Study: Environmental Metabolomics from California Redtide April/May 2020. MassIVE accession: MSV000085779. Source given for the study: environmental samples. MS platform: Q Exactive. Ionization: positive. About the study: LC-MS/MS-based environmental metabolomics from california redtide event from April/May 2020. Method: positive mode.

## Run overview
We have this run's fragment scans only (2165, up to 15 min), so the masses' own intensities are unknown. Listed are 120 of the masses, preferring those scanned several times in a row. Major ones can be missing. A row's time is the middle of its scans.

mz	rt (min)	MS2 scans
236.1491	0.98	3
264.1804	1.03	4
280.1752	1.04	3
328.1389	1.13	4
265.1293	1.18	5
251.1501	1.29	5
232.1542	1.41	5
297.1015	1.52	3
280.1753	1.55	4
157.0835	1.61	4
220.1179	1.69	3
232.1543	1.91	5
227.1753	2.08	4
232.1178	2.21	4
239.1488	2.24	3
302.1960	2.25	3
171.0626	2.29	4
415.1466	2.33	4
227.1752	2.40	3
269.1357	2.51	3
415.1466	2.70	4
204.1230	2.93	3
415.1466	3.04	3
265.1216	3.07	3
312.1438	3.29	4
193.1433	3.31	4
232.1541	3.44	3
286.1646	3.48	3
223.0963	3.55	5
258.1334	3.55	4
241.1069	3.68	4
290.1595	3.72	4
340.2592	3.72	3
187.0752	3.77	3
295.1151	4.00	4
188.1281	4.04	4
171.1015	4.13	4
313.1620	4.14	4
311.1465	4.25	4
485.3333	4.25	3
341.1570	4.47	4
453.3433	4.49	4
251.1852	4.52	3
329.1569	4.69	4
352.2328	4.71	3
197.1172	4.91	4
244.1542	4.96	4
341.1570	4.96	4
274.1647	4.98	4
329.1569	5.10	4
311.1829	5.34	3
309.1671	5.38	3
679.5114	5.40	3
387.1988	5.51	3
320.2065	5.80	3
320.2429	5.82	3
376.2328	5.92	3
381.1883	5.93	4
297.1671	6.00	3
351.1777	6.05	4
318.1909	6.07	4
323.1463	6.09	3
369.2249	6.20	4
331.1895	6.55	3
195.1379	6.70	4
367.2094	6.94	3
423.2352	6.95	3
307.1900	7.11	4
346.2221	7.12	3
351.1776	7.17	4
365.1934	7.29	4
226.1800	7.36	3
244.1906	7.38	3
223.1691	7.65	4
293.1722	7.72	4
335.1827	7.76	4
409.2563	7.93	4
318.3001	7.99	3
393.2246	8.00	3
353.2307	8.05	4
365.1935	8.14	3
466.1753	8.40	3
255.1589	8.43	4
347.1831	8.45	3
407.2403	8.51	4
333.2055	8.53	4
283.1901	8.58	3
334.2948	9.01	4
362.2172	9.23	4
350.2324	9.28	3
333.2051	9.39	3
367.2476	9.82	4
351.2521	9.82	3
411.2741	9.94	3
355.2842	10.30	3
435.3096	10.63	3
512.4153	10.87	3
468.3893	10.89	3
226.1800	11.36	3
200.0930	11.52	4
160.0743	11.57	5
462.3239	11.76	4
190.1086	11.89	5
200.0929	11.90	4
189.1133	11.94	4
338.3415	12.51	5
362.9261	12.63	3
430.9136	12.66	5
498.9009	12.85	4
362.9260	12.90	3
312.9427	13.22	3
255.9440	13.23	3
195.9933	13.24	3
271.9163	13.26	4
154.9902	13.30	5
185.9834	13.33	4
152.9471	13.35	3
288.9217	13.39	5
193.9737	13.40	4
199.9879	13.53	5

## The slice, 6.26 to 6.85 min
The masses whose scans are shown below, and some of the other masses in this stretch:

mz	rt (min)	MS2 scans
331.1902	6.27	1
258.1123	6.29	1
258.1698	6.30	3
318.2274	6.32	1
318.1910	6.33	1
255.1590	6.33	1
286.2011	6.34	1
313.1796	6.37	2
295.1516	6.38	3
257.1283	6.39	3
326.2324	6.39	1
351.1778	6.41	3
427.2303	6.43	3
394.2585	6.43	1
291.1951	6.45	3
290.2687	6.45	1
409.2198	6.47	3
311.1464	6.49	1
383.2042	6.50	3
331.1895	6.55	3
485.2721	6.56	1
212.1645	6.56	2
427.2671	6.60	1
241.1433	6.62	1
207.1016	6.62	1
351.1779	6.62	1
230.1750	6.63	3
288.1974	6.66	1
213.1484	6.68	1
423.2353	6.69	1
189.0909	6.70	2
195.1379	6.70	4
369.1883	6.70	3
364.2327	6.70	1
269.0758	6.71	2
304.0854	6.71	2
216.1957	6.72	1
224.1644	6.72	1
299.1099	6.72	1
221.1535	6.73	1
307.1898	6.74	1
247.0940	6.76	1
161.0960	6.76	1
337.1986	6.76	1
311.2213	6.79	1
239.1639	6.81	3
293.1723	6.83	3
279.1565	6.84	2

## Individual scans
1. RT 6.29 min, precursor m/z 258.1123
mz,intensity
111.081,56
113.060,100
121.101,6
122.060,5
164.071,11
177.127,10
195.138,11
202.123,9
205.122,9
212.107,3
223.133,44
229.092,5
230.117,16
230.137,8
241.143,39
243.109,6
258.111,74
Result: Low-mass fragments fit 113.060 C6H9O2+, 111.081 C7H11O+. No formula scored well. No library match.

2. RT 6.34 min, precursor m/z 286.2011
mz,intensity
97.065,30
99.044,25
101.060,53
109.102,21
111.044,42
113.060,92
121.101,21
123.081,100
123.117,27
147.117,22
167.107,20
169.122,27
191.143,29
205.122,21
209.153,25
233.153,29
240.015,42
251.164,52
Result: Ion C15H28NO4+, likely [M+NH4]+ of C15H24O4; structure open.
Peak assignments:
- 97.065 C6H9O+
- 99.044 C5H7O2+
- 101.060 C5H9O2+
- 109.102 C8H13+
- 111.044 C6H7O2+
- 113.060 C6H9O2+
- 123.117 C9H15+
- 147.117 C11H15+
- 167.107 C10H15O2+
- 169.122 C10H17O2+
- 191.143 C13H19O+
- 205.122 C13H17O2+

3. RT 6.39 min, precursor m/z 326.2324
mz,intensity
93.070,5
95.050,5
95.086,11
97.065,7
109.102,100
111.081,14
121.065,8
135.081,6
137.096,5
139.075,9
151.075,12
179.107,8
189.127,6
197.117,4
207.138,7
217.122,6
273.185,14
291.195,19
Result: Ion C18H32NO4+, likely [M+NH4]+ of C18H28O4; structure open.
Peak assignments:
- 93.070 C7H9+
- 95.050 C6H7O+
- 95.086 C7H11+
- 97.065 C6H9O+
- 109.102 C8H13+
- 111.081 C7H11O+
- 121.065 C8H9O+
- 135.081 C9H11O+
- 139.075 C8H11O2+
- 151.075 C9H11O2+
- 179.107 C11H15O2+
- 197.117 C11H17O3+
- 207.138 C13H19O2+
- 273.185 C18H25O2+
Possible structures for C18H28O4 [M+NH4]+ (probability):
- 0.12 CC(=O)CCC=C(C)C(=O)CC12OC1(C)CC(O)CC2(C)C (in silico)
- 0.88 not listed

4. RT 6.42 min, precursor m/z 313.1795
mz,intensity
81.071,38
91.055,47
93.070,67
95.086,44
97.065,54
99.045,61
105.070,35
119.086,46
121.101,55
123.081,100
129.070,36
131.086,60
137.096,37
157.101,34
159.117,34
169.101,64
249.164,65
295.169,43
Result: Ion formula C20H25O3+; adduct and structure open.
Peak assignments:
- 81.071 C6H9+
- 91.055 C7H7+
- 93.070 C7H9+
- 95.086 C7H11+
- 97.065 C6H9O+
- 99.045 C5H7O2+
- 105.070 C8H9+
- 119.086 C9H11+
- 129.070 C10H9+
- 131.086 C10H11+
- 157.101 C12H13+
- 159.117 C12H15+
- 169.101 C13H13+
- 249.164 C19H21+

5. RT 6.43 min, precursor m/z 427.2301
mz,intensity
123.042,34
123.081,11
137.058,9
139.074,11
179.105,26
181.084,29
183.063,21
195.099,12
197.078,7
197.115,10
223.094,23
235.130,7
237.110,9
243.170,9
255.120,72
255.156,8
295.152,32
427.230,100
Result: Ion C20H36NaO8+, likely [M+Na]+ of C20H36O8; structure open.
Peak assignments:
- 123.042 C5H8NaO2+
- 137.058 C6H10NaO2+
- 139.074 C6H12NaO2+
- 179.105 C9H16NaO2+
- 181.084 C8H14NaO3+
- 183.063 C7H12NaO4+
- 195.099 C9H16NaO3+
- 197.078 C8H14NaO4+
- 197.115 C9H18NaO3+
- 223.094 C10H16NaO4+
- 235.130 C12H20NaO3+
- 237.110 C11H18NaO4+
- 255.120 C11H20NaO5+
- 255.156 C12H24NaO4+
- 295.152 C14H24NaO5+
- 427.230 C20H36NaO8+ precursor

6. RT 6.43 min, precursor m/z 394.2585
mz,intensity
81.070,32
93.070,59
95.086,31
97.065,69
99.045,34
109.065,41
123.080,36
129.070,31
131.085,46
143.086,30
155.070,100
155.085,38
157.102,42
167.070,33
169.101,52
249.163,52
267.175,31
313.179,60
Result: Ion formula probably C22H36NO5+.
Peak assignments:
- 81.070 C6H9+
- 93.070 C7H9+
- 95.086 C7H11+
- 97.065 C6H9O+
- 99.045 C5H7O2+
- 109.065 C7H9O+
- 129.070 C10H9+
- 131.085 C10H11+
- 143.086 C11H11+
- 155.070 C8H11O3+
- 155.085 C12H11+
- 157.102 C12H13+
- 167.070 C9H11O3+
- 169.101 C13H13+
- 267.175 C19H23O+
Possible structures for C22H32O5 [M+NH4]+ (probability):
- 0.09 12,13-bisepieupalmerin acetate, C=C1C(=O)OC2C1CC1OC1(C)CCC=C(C)CCCC(C)C2OC(C)=O
- 0.03 COC(=O)C1=CCCC2(C)OC2CCC(C(=O)OC)=CC=C(C(C)C)CC1
- 0.03 CC(=O)OC1OC2C=C(C)CCC3OC3(C)CCC=C(C)CCC23OC13C
- 0.85 not listed

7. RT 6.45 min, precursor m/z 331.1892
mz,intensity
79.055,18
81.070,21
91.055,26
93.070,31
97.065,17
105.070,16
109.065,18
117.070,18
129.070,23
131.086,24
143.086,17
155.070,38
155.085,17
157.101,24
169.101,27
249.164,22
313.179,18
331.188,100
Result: Losses from the precursor: H2O to 313.179. Low-mass fragments fit 157.101 C12H13+, 143.086 C11H11+, 131.086 C10H11+, 129.070 C10H9+, 117.070 C9H9+, 109.065 C7H9O+, 105.070 C8H9+, 97.065 C6H9O+, 93.070 C7H9+, 91.055 C7H7+, 81.070 C6H9+, 79.055 C6H7+. Commonly read as 91.055 (benzyl or tropylium), though other structures fit. No formula scored well. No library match.

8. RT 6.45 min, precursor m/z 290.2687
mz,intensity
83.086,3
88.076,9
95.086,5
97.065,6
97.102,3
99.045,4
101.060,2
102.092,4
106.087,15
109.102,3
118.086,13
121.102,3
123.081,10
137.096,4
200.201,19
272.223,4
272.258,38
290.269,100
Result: Ion formula C16H36NO3+; adduct and structure open.
Peak assignments:
- 83.086 C6H11+
- 88.076 C4H10NO+
- 95.086 C7H11+
- 97.065 C6H9O+
- 97.102 C7H13+
- 99.045 C5H7O2+
- 101.060 C5H9O2+
- 102.092 C5H12NO+
- 106.087 C4H12NO2+
- 109.102 C8H13+
- 118.086 C5H12NO2+
- 200.201 C12H26NO+
- 290.269 C16H36NO3+ precursor

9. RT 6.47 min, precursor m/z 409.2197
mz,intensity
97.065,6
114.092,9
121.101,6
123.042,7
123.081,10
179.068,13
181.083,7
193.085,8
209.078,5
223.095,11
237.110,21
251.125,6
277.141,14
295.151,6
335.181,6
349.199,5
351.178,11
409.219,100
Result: Ion C20H34NaO7+, likely [M+Na]+ of C20H34O7; structure open.
Peak assignments:
- 97.065 C6H9O+
- 123.042 C5H8NaO2+
- 179.068 C8H12NaO3+
- 181.083 C8H14NaO3+
- 193.085 C9H14NaO3+
- 209.078 C9H14NaO4+
- 223.095 C10H16NaO4+
- 237.110 C11H18NaO4+
- 277.141 C14H22NaO4+
- 349.199 C18H30NaO5+
- 409.219 C20H34NaO7+ precursor

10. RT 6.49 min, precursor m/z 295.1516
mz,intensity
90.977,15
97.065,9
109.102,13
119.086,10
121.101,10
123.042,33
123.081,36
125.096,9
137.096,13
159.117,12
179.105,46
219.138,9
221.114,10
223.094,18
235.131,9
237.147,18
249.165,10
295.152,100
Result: Ion C14H24NaO5+, likely [M+Na]+ of C14H24O5; structure open.
Peak assignments:
- 97.065 C6H9O+
- 109.102 C8H13+
- 119.086 C9H11+
- 123.042 C5H8NaO2+
- 125.096 C8H13O+
- 159.117 C12H15+
- 179.105 C9H16NaO2+
- 219.138 C14H19O2+
- 223.094 C10H16NaO4+
- 235.131 C12H20NaO3+
- 237.147 C12H22NaO3+
- 295.152 C14H24NaO5+ precursor

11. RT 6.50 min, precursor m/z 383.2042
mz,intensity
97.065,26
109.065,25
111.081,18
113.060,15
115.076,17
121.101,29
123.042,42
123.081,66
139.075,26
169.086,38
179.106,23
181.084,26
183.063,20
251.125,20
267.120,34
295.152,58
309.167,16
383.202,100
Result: Ion formula probably C18H32NaO7+.
Peak assignments:
- 97.065 C6H9O+
- 109.065 C7H9O+
- 111.081 C7H11O+
- 113.060 C6H9O2+
- 115.076 C6H11O2+
- 123.042 C5H8NaO2+
- 139.075 C8H11O2+
- 169.086 C9H13O3+
- 181.084 C8H14NaO3+
- 183.063 C7H12NaO4+
- 251.125 C12H20NaO4+
- 267.120 C12H20NaO5+
- 295.152 C14H24NaO5+
- 309.167 C15H26NaO5+
- 383.202 C18H32NaO7+ precursor

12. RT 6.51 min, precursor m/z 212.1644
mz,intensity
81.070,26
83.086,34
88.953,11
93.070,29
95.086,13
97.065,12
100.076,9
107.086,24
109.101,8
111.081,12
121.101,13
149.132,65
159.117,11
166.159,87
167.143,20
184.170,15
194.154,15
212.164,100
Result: Ion formula C12H22NO2+; adduct and structure open.
Peak assignments:
- 81.070 C6H9+
- 83.086 C6H11+
- 93.070 C7H9+
- 95.086 C7H11+
- 97.065 C6H9O+
- 100.076 C5H10NO+
- 107.086 C8H11+
- 109.101 C8H13+
- 111.081 C7H11O+
- 149.132 C11H17+
- 159.117 C12H15+
- 166.159 C11H20N+
- 167.143 C11H19O+
- 184.170 C11H22NO+
- 194.154 C12H20NO+
- 212.164 C12H22NO2+ precursor

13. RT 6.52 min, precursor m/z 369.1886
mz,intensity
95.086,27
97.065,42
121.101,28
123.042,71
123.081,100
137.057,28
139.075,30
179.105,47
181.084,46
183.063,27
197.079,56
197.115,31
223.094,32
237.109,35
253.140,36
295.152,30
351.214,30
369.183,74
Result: Ion C17H30NaO7+, likely [M+Na]+ of C17H30O7; structure open. A better scan would help confirm this.
Peak assignments:
- 95.086 C7H11+
- 97.065 C6H9O+
- 123.042 C5H8NaO2+
- 137.057 C6H10NaO2+
- 179.105 C9H16NaO2+
- 181.084 C8H14NaO3+
- 183.063 C7H12NaO4+
- 197.079 C8H14NaO4+
- 197.115 C9H18NaO3+
- 295.152 C14H24NaO5+

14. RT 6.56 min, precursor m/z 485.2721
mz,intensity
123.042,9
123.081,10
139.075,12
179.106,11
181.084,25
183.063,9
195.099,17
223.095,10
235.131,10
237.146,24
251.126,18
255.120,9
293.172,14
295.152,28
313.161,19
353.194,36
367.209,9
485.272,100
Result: No formula scored well. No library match.

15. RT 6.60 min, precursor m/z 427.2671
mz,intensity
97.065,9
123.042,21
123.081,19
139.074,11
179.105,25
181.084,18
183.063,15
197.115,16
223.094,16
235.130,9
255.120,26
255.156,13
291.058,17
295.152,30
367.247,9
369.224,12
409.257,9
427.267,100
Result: Losses from the precursor: H2O to 409.257, C2H4O2 to 367.247. Low-mass fragments fit 97.065 C6H9O+. Ranked ion formulas (unconfirmed): C21H40NaO7+ 0.13. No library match.

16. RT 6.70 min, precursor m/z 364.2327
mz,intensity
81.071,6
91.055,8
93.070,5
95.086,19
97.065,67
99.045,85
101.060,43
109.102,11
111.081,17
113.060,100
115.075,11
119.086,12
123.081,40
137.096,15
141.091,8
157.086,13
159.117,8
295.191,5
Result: Ion C17H34NO7+, likely [M+NH4]+ of C17H30O7; structure open.
Peak assignments:
- 81.071 C6H9+
- 91.055 C7H7+
- 93.070 C7H9+
- 95.086 C7H11+
- 97.065 C6H9O+
- 99.045 C5H7O2+
- 101.060 C5H9O2+
- 109.102 C8H13+
- 111.081 C7H11O+
- 113.060 C6H9O2+
- 115.075 C6H11O2+
- 119.086 C9H11+
- 141.091 C8H13O2+
- 157.086 C8H13O3+
- 159.117 C12H15+

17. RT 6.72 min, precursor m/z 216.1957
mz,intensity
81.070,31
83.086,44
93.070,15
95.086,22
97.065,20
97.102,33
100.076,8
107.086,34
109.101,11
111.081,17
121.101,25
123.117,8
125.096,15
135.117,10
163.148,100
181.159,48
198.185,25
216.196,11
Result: Ion formula C12H26NO2+; adduct and structure open.
Peak assignments:
- 81.070 C6H9+
- 83.086 C6H11+
- 93.070 C7H9+
- 95.086 C7H11+
- 97.065 C6H9O+
- 97.102 C7H13+
- 100.076 C5H10NO+
- 107.086 C8H11+
- 109.101 C8H13+
- 111.081 C7H11O+
- 123.117 C9H15+
- 135.117 C10H15+
- 163.148 C12H19+
- 181.159 C12H21O+
- 198.185 C12H24NO+
- 216.196 C12H26NO2+ precursor

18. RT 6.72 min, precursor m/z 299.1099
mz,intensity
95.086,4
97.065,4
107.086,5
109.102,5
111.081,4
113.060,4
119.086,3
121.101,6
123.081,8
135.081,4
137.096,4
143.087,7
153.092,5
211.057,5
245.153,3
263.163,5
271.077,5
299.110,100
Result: Ion formula probably C12H20NaO7+. This spectrum alone may not be enough to confirm it.
Peak assignments:
- 95.086 C7H11+
- 97.065 C6H9O+
- 107.086 C8H11+
- 109.102 C8H13+
- 111.081 C7H11O+
- 113.060 C6H9O2+
- 119.086 C9H11+
- 135.081 C9H11O+
- 153.092 C9H13O2+
- 299.110 C12H20NaO7+ precursor
Possible structures for C12H20O7 [M+Na]+ (probability):
- 0.40 Triethyl citrate, CCOC(=O)CC(O)(CC(=O)OCC)C(=O)OCC
- 0.60 not listed

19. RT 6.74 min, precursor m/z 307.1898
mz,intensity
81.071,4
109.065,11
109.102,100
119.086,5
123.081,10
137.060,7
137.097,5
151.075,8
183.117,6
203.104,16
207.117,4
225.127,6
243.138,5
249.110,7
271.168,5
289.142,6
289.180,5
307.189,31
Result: Ion C18H27O4+, likely [M+H]+ of C18H26O4; structure open.
Peak assignments:
- 81.071 C6H9+
- 109.065 C7H9O+
- 109.102 C8H13+
- 119.086 C9H11+
- 137.060 C8H9O2+
- 151.075 C9H11O2+
- 207.117 C16H15+
- 225.127 C16H17O+
- 243.138 C16H19O2+
- 289.180 C18H25O3+
- 307.189 C18H27O4+ precursor
Possible structures for C18H26O4 [M+H]+ (probability):
- 0.18 CC(=O)C=CC=C(C)C(=O)CC12OC1(C)CC(O)CC2(C)C
- 0.82 not listed

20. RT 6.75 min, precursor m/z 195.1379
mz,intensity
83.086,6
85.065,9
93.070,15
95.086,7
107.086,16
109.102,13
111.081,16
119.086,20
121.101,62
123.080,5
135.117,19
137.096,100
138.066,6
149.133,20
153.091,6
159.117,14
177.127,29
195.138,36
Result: Ion formula C12H19O2+; adduct and structure open.
Peak assignments:
- 83.086 C6H11+
- 85.065 C5H9O+
- 93.070 C7H9+
- 95.086 C7H11+
- 107.086 C8H11+
- 109.102 C8H13+
- 111.081 C7H11O+
- 119.086 C9H11+
- 135.117 C10H15+
- 149.133 C11H17+
- 153.091 C9H13O2+
- 159.117 C12H15+
- 177.127 C12H17O+
- 195.138 C12H19O2+ precursor

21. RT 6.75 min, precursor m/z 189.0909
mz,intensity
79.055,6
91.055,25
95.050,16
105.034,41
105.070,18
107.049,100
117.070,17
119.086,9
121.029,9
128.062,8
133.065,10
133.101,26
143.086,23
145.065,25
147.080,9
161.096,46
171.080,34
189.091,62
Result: Ion formula C12H13O2+; adduct and structure open.
Peak assignments:
- 79.055 C6H7+
- 91.055 C7H7+
- 95.050 C6H7O+
- 105.034 C7H5O+
- 105.070 C8H9+
- 107.049 C7H7O+
- 117.070 C9H9+
- 119.086 C9H11+
- 121.029 C7H5O2+
- 133.065 C9H9O+
- 133.101 C10H13+
- 143.086 C11H11+
- 145.065 C10H9O+
- 147.080 C10H11O+
- 161.096 C11H13O+
- 171.080 C12H11O+
- 189.091 C12H13O2+ precursor

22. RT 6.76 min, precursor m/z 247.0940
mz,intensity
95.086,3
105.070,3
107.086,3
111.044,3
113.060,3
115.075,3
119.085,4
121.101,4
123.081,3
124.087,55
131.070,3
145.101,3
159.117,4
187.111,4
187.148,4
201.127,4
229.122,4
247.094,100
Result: Ion C12H16NaO4+, likely [M+Na]+ of C12H16O4; structure open. Another ion of the same compound would help confirm this.
Peak assignments:
- 95.086 C7H11+
- 105.070 C8H9+
- 107.086 C8H11+
- 111.044 C6H7O2+
- 113.060 C6H9O2+
- 115.075 C6H11O2+
- 119.085 C9H11+
- 131.070 C6H11O3+
- 247.094 C12H16NaO4+ precursor

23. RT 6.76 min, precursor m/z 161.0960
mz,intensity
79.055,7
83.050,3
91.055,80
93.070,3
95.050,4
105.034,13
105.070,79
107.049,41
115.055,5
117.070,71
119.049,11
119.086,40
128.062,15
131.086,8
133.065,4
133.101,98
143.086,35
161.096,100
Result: Ion formula C11H13O+; adduct and structure open.
Peak assignments:
- 79.055 C6H7+
- 91.055 C7H7+
- 105.034 C7H5O+
- 105.070 C8H9+
- 107.049 C7H7O+
- 115.055 C9H7+
- 117.070 C9H9+
- 119.049 C8H7O+
- 119.086 C9H11+
- 128.062 C10H8+•
- 131.086 C10H11+
- 133.065 C9H9O+
- 133.101 C10H13+
- 143.086 C11H11+
- 161.096 C11H13O+ precursor

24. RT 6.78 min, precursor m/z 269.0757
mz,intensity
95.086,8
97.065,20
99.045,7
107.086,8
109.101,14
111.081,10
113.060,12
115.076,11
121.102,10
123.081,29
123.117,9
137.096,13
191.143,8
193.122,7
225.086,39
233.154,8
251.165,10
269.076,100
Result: Elutes with scan 22, and the two masses fit one molecule, C12H16O4, as [M+Na]+ there and [M+2Na-H]+ here. From this scan alone: Losses from the precursor: CO2 to 225.086. Low-mass fragments fit 115.076 C6H11O2+, 113.060 C6H9O2+, 111.081 C7H11O+, 99.045 C5H7O2+, 97.065 C6H9O+. No formula scored well. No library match.

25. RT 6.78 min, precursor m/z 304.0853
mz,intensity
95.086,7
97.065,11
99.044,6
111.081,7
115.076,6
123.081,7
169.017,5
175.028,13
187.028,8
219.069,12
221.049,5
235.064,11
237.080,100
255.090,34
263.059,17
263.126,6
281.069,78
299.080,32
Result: Low-mass fragments fit 115.076 C6H11O2+, 111.081 C7H11O+, 99.044 C5H7O2+, 97.065 C6H9O+, 95.086 C7H11+. No formula scored well. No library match.

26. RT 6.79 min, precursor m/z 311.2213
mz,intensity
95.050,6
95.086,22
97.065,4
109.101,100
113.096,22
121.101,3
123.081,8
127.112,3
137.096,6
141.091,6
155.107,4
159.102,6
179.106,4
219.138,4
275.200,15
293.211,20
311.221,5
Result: Ion formula probably C18H31O4+.
Peak assignments:
- 95.050 C6H7O+
- 95.086 C7H11+
- 97.065 C6H9O+
- 109.101 C8H13+
- 113.096 C7H13O+
- 141.091 C8H13O2+
- 159.102 C8H15O3+
- 311.221 C18H31O4+ precursor

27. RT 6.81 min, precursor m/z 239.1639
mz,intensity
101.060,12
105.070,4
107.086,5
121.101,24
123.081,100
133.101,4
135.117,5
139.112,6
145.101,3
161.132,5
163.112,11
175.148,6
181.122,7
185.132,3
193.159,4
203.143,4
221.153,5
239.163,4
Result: Ion formula C14H23O3+; adduct and structure open.
Peak assignments:
- 101.060 C5H9O2+
- 107.086 C8H11+
- 135.117 C10H15+
- 139.112 C9H15O+
- 161.132 C12H17+
- 163.112 C11H15O+
- 175.148 C13H19+
- 181.122 C11H17O2+
- 203.143 C14H19O+
- 221.153 C14H21O2+
- 239.163 C14H23O3+ precursor

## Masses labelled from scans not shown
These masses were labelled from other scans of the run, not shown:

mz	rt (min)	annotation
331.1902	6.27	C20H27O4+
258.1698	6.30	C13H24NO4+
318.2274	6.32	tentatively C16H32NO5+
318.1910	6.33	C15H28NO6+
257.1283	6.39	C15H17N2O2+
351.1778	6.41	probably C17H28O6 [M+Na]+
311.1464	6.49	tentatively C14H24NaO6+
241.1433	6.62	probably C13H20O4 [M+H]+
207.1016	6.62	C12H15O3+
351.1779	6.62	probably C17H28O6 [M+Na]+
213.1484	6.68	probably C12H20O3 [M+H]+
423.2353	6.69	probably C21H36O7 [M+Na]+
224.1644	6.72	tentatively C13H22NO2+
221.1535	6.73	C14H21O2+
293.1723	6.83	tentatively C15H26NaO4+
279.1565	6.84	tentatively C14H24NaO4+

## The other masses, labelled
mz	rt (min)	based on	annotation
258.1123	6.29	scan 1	unknown
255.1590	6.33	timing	probably [M+H-H2O]+ of the molecule that gives 295.1516 (C14H24O5)
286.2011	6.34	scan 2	probably C15H24O4 [M+NH4]+
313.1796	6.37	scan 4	C20H25O3+
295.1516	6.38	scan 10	probably C14H24O5 [M+Na]+
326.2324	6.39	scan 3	probably C18H28O4 [M+NH4]+
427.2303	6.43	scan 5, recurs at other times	probably C20H36O8 [M+Na]+ (perhaps background, or a peak's tail)
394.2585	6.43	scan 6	tentatively C22H36NO5+
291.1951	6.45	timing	probably [M+H-H2O]+ of the molecule that gives 326.2324 (C18H28O4)
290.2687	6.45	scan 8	C16H36NO3+
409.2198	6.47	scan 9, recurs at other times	probably C20H34O7 [M+Na]+ (perhaps background, or a peak's tail)
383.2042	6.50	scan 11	tentatively C18H32NaO7+
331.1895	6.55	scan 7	unknown
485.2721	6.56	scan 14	unknown
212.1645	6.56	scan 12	C12H22NO2+
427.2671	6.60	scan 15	unknown
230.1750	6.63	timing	probably [M+NH4]+ of the molecule that gives 213.1484 (C12H20O3)
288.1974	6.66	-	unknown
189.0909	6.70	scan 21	C12H13O2+
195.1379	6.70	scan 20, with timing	probably [M+H-H2O]+ of the molecule that gives 213.1484 (C12H20O3)
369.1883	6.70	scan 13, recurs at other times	probably C17H30O7 [M+Na]+ (perhaps background, or a peak's tail)
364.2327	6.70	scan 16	probably C17H30O7 [M+NH4]+
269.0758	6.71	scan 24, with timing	probably [M+2Na-H]+ of the molecule that gives 247.0940 (C12H16O4)
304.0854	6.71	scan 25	unknown
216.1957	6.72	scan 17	C12H26NO2+
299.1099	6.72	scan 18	tentatively C12H20NaO7+
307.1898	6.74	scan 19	probably C18H26O4 [M+H]+
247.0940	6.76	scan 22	probably C12H16O4 [M+Na]+
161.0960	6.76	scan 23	C11H13O+
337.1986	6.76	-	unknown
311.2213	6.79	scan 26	tentatively C18H31O4+
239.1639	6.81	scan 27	C14H23O3+

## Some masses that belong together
- At 6.38 min, 2 masses probably come from one molecule, C14H24O5: 295.1516 [M+Na]+ and 255.1590 [M+H-H2O]+.
- At 6.39 min, 2 masses probably come from one molecule, C18H28O4: 326.2324 [M+NH4]+ and 291.1951 [M+H-H2O]+.
- At 6.68 min, 3 masses probably come from one molecule, C12H20O3: 213.1484 [M+H]+, 230.1750 [M+NH4]+ and 195.1379 [M+H-H2O]+.
- At 6.76 min, 2 masses probably come from one molecule, C12H16O4: 247.0940 [M+Na]+ and 269.0758 [M+2Na-H]+.